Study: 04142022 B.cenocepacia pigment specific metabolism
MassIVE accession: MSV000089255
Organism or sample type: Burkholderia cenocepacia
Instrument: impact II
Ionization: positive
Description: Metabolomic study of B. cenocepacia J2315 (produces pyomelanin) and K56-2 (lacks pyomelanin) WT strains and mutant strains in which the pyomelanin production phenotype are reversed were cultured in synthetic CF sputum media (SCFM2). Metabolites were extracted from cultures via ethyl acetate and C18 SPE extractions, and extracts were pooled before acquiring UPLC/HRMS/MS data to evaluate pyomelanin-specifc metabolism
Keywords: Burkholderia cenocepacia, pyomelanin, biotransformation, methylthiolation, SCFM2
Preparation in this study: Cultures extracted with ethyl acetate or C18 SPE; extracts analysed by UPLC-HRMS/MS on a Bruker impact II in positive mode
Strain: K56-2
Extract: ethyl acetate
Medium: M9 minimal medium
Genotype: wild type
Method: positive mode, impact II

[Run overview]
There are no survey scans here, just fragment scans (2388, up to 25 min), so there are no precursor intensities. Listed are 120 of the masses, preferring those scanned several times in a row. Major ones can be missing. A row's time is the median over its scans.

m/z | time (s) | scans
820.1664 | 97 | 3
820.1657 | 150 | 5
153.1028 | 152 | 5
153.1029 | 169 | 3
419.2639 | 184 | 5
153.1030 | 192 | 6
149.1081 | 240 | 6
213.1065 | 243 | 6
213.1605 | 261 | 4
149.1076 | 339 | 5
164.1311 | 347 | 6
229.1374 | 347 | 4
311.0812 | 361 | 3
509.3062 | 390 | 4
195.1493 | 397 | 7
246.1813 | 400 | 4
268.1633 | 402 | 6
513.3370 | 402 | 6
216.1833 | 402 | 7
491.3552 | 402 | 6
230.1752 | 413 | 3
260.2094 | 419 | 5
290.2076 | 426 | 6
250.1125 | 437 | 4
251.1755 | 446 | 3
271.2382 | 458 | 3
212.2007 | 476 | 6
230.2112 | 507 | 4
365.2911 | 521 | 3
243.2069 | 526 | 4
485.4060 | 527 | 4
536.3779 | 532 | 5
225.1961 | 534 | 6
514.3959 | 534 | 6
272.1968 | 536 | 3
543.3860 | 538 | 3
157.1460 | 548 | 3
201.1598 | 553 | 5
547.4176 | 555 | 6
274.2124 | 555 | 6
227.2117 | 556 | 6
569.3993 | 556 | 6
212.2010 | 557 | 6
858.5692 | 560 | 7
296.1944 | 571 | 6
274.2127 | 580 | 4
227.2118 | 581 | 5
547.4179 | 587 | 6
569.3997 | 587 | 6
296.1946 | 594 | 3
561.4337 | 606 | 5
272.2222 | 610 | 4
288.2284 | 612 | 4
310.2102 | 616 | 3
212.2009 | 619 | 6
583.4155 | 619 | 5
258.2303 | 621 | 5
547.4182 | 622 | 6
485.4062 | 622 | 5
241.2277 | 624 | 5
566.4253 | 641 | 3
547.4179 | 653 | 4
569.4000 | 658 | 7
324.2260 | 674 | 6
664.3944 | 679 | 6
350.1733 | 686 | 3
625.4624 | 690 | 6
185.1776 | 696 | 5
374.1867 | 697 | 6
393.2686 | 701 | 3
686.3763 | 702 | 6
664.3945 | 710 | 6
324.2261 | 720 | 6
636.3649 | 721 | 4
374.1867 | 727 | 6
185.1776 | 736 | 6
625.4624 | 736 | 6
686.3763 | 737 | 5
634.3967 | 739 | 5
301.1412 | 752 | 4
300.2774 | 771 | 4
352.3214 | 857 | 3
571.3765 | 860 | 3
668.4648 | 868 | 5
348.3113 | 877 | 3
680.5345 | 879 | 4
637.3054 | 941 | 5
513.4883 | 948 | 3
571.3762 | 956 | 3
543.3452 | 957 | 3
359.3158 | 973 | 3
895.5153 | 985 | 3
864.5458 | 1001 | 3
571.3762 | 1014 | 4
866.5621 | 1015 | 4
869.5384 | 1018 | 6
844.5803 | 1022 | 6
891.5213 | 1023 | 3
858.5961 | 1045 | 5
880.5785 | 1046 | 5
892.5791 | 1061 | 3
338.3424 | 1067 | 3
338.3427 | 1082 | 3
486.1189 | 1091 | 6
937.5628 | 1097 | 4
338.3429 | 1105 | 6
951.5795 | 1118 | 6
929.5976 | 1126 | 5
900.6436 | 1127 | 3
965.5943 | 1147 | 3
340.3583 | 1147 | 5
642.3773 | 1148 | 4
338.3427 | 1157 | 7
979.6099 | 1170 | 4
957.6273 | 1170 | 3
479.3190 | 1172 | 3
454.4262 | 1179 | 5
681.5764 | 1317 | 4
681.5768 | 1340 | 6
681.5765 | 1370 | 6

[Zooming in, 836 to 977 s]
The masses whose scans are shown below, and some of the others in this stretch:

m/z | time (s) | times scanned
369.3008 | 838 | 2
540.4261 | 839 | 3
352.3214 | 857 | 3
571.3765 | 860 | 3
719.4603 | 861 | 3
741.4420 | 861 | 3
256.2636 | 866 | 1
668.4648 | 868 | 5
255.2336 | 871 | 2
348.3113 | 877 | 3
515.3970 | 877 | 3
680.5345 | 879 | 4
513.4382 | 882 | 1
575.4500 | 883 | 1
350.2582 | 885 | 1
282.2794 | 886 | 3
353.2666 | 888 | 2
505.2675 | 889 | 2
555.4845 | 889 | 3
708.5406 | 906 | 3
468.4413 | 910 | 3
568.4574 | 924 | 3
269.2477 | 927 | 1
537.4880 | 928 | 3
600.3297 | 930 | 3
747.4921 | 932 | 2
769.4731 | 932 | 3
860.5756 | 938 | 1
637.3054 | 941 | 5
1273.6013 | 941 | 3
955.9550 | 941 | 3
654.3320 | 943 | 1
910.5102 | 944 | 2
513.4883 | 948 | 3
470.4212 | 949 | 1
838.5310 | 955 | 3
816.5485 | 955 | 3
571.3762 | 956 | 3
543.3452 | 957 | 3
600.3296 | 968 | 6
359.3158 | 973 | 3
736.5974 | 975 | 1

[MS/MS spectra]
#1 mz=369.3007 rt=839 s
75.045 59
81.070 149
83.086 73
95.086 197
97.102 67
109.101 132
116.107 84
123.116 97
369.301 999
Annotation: The ion is C22H41O4+. Confidence 0.98.
Fragment ions: m/z 369.301 C22H41O4+ precursor; m/z 123.116 C9H15+; m/z 109.101 C8H13+; m/z 97.102 C7H13+; m/z 95.086 C7H11+; m/z 83.086 C6H11+; m/z 81.070 C6H9+; m/z 75.045 C3H7O2+

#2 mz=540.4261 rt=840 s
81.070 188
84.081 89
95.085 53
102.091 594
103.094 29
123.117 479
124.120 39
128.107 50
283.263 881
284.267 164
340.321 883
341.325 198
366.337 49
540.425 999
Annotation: Ion C31H58NO6+, likely [M+H]+ of C31H57NO6; structure open. Confidence 0.95. Class: Fatty Acyls.
Fragment ions: m/z 540.425 C31H58NO6+ precursor; m/z 366.337 C23H44NO2+; m/z 340.321 C21H42NO2+; m/z 283.263 C18H35O2+; m/z 128.107 C7H14NO+; m/z 123.117 C9H15+; m/z 102.091 C5H12NO+; m/z 95.085 C7H11+; m/z 84.081 C5H10N+; m/z 81.070 C6H9+
Candidates for C31H57NO6 [M+H]+, with the chance of each: 0.23 CCCCCCCCCCCCCCCC(=O)OCCN1C(C)(C)CC(OC(=O)CCC(=O)O)CC1(C)C (in silico); 0.77 other

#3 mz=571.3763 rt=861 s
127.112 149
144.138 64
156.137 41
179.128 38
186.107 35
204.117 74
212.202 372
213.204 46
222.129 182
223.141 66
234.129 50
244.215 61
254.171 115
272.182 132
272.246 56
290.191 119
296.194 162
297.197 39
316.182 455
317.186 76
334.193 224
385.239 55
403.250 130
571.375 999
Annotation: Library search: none. Formula: undetermined. By mass alone: 144.138 C8H18NO+, 127.112 C8H15O+.

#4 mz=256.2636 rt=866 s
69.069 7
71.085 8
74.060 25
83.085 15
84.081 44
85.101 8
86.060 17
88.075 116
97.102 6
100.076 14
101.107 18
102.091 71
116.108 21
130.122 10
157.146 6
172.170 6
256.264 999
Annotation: Level 3: C16H33NO | [M+H]+ | Palmitamide or isomer | CCCCCCCCCCCCCCCC(N)=O In shorthand, FA 16:0 amide. The spectrum does not place double bonds or branches.
Fragment ions: m/z 256.264 C16H34NO+ precursor; m/z 172.170 C10H22NO+ (C6H12 lost); m/z 130.122 C7H16NO+; m/z 116.108 C6H14NO+; m/z 102.091 C5H12NO+; m/z 100.076 C5H10NO+; m/z 97.102 C7H13+; m/z 88.075 C4H10NO+; m/z 86.060 C4H8NO+; m/z 85.101 C6H13+; m/z 83.085 C6H11+; m/z 74.060 C3H8NO+; m/z 71.085 C5H11+; m/z 69.069 C5H9+

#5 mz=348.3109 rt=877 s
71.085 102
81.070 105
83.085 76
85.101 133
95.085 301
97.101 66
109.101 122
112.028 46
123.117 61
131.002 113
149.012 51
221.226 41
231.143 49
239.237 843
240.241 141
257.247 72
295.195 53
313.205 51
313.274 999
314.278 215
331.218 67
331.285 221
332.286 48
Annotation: C19H38O4, seen as [M+NH4]+: MG 16:0. Belongs to monoacylglycerol.
Fragment ions: m/z 331.285 C19H39O4+ (NH3 lost); m/z 313.274 C19H37O3+ (H2O + NH3 lost); m/z 257.247 C16H33O2+ (C3H9NO2 lost); m/z 239.237 C16H31O+; m/z 221.226 C16H29+; m/z 123.117 C9H15+; m/z 109.101 C8H13+; m/z 97.101 C7H13+; m/z 95.085 C7H11+; m/z 85.101 C6H13+; m/z 83.085 C6H11+; m/z 81.070 C6H9+; m/z 71.085 C5H11+

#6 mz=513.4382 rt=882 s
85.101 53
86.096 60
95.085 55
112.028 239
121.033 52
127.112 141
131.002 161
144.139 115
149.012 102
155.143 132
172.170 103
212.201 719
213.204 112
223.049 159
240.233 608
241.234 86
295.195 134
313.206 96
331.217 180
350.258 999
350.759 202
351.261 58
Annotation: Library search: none. Formula: undetermined. By mass alone: 172.170 C10H22NO+, 155.143 C10H19O+, 144.139 C8H18NO+, 127.112 C8H15O+, 95.085 C7H11+, 86.096 C5H12N+, 85.101 C6H13+.

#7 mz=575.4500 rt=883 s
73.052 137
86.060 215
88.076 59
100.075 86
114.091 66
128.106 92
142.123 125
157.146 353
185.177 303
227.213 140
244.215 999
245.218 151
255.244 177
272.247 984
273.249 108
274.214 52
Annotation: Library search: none. Formula: undetermined. By mass alone: 88.076 C4H10NO+, 86.060 C4H8NO+.

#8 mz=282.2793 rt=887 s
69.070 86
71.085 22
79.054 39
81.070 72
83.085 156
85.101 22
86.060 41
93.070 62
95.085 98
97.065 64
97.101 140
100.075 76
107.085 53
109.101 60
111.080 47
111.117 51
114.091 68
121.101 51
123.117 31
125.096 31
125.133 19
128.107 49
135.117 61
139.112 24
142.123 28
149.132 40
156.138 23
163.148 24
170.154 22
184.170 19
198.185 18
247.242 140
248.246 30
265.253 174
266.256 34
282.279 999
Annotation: Lipid FA 18:1 amide (C18H35NO, [M+H]+), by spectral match. (fatty acid amide).
Fragment ions: m/z 282.279 C18H36NO+ precursor; m/z 265.253 C18H33O+ (NH3 lost); m/z 247.242 C18H31+ (H2O + NH3 lost); m/z 198.185 C12H24NO+ (C6H12 lost); m/z 156.138 C9H18NO+; m/z 149.132 C11H17+; m/z 142.123 C8H16NO+; m/z 139.112 C9H15O+; m/z 135.117 C10H15+; m/z 128.107 C7H14NO+; m/z 125.096 C8H13O+; m/z 123.117 C9H15+; m/z 121.101 C9H13+; m/z 114.091 C6H12NO+; m/z 111.117 C8H15+; m/z 109.101 C8H13+; m/z 107.085 C8H11+; m/z 100.075 C5H10NO+; m/z 97.101 C7H13+; m/z 95.085 C7H11+; m/z 93.070 C7H9+; m/z 86.060 C4H8NO+; m/z 85.101 C6H13+; m/z 83.085 C6H11+; m/z 81.070 C6H9+; m/z 79.054 C6H7+; m/z 71.085 C5H11+; m/z 69.070 C5H9+

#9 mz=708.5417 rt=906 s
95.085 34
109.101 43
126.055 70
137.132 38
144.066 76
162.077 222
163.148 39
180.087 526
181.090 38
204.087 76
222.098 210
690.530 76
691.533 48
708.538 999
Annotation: [M+H]+ of Bacteriohopanetetrol carbapseudopentose ether (C41H73NO8); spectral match. C(CC(C)C1CCC2(C)C1CCC1(C)C2CCC2C3(C)CCCC(C)(C)C3CCC21C)C(O)C(O)C(O)COC1C(N)C(O)C(O)C1(O)CO.
Fragment ions: m/z 708.538 C41H74NO8+ precursor; m/z 690.530 C41H72NO7+ (H2O lost); m/z 222.098 C8H16NO6+ from *C(O)COC1C(N)C(O)C(O)C1(O)CO; m/z 204.087 C8H14NO5+; m/z 180.087 C6H14NO5+ from *OC1C(N)C(O)C(O)C1(O)CO; m/z 163.148 C12H19+; m/z 162.077 C6H12NO4+ from *C1C(N)C(O)C(O)C1(O)CO; m/z 144.066 C6H10NO3+; m/z 137.132 C10H17+; m/z 126.055 C6H8NO2+; m/z 109.101 C8H13+; m/z 95.085 C7H11+

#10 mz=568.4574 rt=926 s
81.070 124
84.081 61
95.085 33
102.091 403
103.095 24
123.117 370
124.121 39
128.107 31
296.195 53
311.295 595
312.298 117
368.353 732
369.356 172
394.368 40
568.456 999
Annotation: Ion C33H62NO6+, likely [M+H]+ of C33H61NO6; structure open. Confidence 0.96. Class: Fatty Acyls.
Fragment ions: m/z 568.456 C33H62NO6+ precursor; m/z 394.368 C25H48NO2+; m/z 368.353 C23H46NO2+; m/z 311.295 C20H39O2+; m/z 128.107 C7H14NO+; m/z 123.117 C9H15+; m/z 102.091 C5H12NO+; m/z 95.085 C7H11+; m/z 84.081 C5H10N+; m/z 81.070 C6H9+
Candidates for C33H61NO6 [M+H]+, with the chance of each: 0.22 CCCCCCCCCCCCCCCCCC(=O)OCCN1C(C)(C)CC(OC(=O)CCC(=O)O)CC1(C)C (in silico); 0.78 other

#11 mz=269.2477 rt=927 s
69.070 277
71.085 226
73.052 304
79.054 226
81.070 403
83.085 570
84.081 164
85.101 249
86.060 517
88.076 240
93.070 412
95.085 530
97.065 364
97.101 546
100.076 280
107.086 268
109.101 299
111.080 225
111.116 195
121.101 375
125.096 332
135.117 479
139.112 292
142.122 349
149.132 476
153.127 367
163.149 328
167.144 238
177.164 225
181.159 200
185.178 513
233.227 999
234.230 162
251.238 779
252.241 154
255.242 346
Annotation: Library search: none. Formula: undetermined. Mass differences fit H2O to 251.238, 2 H2O to 233.227. By mass alone: 167.144 C11H19O+, 139.112 C9H15O+, 111.116 C8H15+, 109.101 C8H13+, 97.101 C7H13+, 95.085 C7H11+, 85.101 C6H13+, 83.085 C6H11+, 81.070 C6H9+, 71.085 C5H11+, 69.070 C5H9+.

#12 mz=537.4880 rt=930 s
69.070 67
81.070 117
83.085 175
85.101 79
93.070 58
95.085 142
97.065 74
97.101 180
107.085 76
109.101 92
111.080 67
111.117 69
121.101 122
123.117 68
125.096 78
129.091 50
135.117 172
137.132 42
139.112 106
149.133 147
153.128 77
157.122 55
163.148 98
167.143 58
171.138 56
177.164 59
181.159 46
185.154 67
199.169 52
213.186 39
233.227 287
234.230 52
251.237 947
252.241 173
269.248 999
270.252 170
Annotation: The ion is C34H65O4+. Confidence 1.00. Class: Fatty Acyls.
Fragment ions: m/z 269.248 C17H33O2+; m/z 251.237 C17H31O+; m/z 233.227 C17H29+; m/z 199.169 C12H23O2+; m/z 185.154 C11H21O2+; m/z 181.159 C12H21O+; m/z 177.164 C13H21+; m/z 171.138 C10H19O2+; m/z 167.143 C11H19O+; m/z 163.148 C12H19+; m/z 157.122 C9H17O2+; m/z 153.128 C10H17O+; m/z 149.133 C11H17+; m/z 139.112 C9H15O+; m/z 137.132 C10H17+; m/z 135.117 C10H15+; m/z 129.091 C7H13O2+; m/z 125.096 C8H13O+; m/z 123.117 C9H15+; m/z 121.101 C9H13+; m/z 111.117 C8H15+; m/z 111.080 C7H11O+; m/z 109.101 C8H13+; m/z 107.085 C8H11+; m/z 97.101 C7H13+; m/z 97.065 C6H9O+; m/z 95.085 C7H11+; m/z 93.070 C7H9+; m/z 85.101 C6H13+; m/z 83.085 C6H11+; m/z 81.070 C6H9+; m/z 69.070 C5H9+

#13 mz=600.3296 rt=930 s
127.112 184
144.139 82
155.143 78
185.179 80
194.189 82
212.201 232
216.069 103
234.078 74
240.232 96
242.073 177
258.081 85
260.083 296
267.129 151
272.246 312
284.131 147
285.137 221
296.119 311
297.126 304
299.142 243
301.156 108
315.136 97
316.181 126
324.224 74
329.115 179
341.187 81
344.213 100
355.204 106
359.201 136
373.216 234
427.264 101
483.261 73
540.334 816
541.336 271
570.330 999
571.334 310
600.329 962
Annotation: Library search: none. Formula: undetermined. By mass alone: 155.143 C10H19O+, 144.139 C8H18NO+.

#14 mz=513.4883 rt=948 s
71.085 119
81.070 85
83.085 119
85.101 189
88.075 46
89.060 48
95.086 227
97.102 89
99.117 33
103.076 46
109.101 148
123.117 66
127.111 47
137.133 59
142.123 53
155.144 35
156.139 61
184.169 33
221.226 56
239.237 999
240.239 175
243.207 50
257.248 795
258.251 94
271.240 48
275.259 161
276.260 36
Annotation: The ion is C32H65O4+. Confidence 1.00. Class: Fatty Acyls.
Fragment ions: m/z 275.259 C16H35O3+; m/z 257.248 C16H33O2+; m/z 239.237 C16H31O+; m/z 221.226 C16H29+; m/z 137.133 C10H17+; m/z 127.111 C8H15O+; m/z 123.117 C9H15+; m/z 109.101 C8H13+; m/z 103.076 C5H11O2+; m/z 97.102 C7H13+; m/z 95.086 C7H11+; m/z 85.101 C6H13+; m/z 83.085 C6H11+; m/z 81.070 C6H9+; m/z 71.085 C5H11+

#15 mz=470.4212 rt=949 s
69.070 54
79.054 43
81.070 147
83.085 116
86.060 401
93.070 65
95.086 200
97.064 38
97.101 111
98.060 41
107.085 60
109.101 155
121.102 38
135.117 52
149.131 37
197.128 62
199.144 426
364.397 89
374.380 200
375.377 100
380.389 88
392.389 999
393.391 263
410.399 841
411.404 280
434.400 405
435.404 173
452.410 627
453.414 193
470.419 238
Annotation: A weak lead: Cer 28:1;O3, C28H55NO4, [M+H]+. Confidence 0.56.
Fragment ions: m/z 470.419 C28H56NO4+ precursor; m/z 452.410 C28H54NO3+ (H2O lost); m/z 434.400 C28H52NO2+ (2 H2O lost); m/z 410.399 C26H52NO2+ (C2H4O2 lost); m/z 392.389 C26H50NO+ (C2H6O3 lost); m/z 380.389 C25H50NO+ (C3H6O3 lost); m/z 374.380 C26H48N+; m/z 135.117 C10H15+; m/z 109.101 C8H13+; m/z 107.085 C8H11+; m/z 98.060 C5H8NO+; m/z 97.101 C7H13+; m/z 95.086 C7H11+; m/z 93.070 C7H9+; m/z 86.060 C4H8NO+; m/z 83.085 C6H11+; m/z 81.070 C6H9+; m/z 79.054 C6H7+; m/z 69.070 C5H9+

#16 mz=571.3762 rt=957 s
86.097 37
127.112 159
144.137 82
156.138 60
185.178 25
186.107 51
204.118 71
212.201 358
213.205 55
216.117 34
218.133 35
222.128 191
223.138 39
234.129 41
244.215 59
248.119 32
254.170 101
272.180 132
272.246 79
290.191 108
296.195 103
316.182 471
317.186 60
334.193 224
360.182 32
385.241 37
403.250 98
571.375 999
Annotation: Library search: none. Formula: undetermined. By mass alone: 127.112 C8H15O+, 86.097 C5H12N+.

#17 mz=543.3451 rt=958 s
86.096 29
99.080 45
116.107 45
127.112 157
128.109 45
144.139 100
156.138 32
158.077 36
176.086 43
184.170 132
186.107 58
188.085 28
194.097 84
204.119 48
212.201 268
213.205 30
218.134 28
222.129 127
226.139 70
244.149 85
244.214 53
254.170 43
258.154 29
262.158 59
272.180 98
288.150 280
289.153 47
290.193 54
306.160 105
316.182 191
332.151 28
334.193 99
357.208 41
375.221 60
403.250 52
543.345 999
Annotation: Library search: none. Formula: undetermined. By mass alone: 144.139 C8H18NO+, 86.096 C5H12N+.

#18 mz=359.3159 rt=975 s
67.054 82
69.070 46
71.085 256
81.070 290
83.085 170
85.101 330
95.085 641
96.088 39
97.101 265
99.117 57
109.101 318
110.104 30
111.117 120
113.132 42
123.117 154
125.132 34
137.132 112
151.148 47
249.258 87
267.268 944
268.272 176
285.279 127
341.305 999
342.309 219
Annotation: MG 18:0, C21H42O4, [M+H]+ (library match). The spectrum gives chain length, not branching or attachment site.
Fragment ions: m/z 341.305 C21H41O3+ (H2O lost); m/z 285.279 C18H37O2+ (C3H6O2 lost); m/z 267.268 C18H35O+ (C3H8O3 lost); m/z 249.258 C18H33+; m/z 151.148 C11H19+; m/z 137.132 C10H17+; m/z 125.132 C9H17+; m/z 123.117 C9H15+; m/z 111.117 C8H15+; m/z 109.101 C8H13+; m/z 99.117 C7H15+; m/z 97.101 C7H13+; m/z 95.085 C7H11+; m/z 85.101 C6H13+; m/z 83.085 C6H11+; m/z 81.070 C6H9+; m/z 71.085 C5H11+; m/z 69.070 C5H9+; m/z 67.054 C5H7+

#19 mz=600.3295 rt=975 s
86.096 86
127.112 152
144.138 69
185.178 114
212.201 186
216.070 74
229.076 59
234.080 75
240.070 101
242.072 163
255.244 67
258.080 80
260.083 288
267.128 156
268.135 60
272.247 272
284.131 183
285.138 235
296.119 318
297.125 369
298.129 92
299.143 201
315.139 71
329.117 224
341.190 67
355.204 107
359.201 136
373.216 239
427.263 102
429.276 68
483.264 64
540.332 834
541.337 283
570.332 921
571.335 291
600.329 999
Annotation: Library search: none. Candidate ion formulas, none certain: C30H51NO9P+, score 0.27. By mass alone: 144.138 C8H18NO+, 127.112 C8H15O+, 86.096 C5H12N+.

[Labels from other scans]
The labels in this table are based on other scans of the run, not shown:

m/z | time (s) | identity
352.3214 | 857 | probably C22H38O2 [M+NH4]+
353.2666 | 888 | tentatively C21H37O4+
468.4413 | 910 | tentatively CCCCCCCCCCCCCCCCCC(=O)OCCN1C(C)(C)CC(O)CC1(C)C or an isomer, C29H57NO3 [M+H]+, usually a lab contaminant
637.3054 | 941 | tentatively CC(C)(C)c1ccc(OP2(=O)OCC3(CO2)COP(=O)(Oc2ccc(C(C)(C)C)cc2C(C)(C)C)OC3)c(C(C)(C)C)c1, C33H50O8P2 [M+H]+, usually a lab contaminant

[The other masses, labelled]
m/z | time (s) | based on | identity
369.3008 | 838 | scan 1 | C22H41O4+
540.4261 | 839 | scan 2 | probably C31H57NO6 [M+H]+
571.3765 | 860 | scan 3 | unlabelled
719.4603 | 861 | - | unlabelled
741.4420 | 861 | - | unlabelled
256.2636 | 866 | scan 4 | tentatively Palmitamide or an isomer, C16H33NO [M+H]+, usually a lab contaminant
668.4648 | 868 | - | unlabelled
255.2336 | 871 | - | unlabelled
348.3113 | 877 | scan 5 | putatively MG 16:0, C19H38O4 [M+NH4]+
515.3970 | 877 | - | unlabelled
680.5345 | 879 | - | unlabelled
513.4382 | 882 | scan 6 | unlabelled
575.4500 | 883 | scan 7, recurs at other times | unlabelled (perhaps background, or a peak's tail)
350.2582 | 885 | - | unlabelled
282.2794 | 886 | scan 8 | putatively FA 18:1 amide, C18H35NO [M+H]+, usually a lab contaminant
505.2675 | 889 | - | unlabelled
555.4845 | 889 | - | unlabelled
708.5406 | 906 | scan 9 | putatively Bacteriohopanetetrol carbapseudopentose ether, C41H73NO8 [M+H]+
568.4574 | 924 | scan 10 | probably C33H61NO6 [M+H]+
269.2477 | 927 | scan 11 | unlabelled
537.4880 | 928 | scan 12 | C34H65O4+
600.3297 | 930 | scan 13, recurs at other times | unlabelled (perhaps background, or a peak's tail)
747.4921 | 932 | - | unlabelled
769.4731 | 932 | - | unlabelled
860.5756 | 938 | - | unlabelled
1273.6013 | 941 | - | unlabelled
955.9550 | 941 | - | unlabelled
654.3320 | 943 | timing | probably [M+NH4]+ of the molecule that gives 637.3054 (C33H50O8P2), usually a lab contaminant
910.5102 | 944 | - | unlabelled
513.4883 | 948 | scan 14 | C32H65O4+
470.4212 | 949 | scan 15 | tentatively Cer 28:1;O3, C28H55NO4 [M+H]+
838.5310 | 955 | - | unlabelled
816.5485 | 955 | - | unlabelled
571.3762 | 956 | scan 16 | unlabelled
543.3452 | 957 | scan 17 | unlabelled
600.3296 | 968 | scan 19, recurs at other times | unlabelled (perhaps background, or a peak's tail)
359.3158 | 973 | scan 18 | putatively MG 18:0, C21H42O4 [M+H]+
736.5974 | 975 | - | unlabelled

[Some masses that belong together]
- At 941 s, 2 masses probably come from one molecule, tentatively CC(C)(C)c1ccc(OP2(=O)OCC3(CO2)COP(=O)(Oc2ccc(C(C)(C)C)cc2C(C)(C)C)OC3)c(C(C)(C)C)c1 (C33H50O8P2), usually a lab contaminant: 637.3054 [M+H]+ and 654.3320 [M+NH4]+.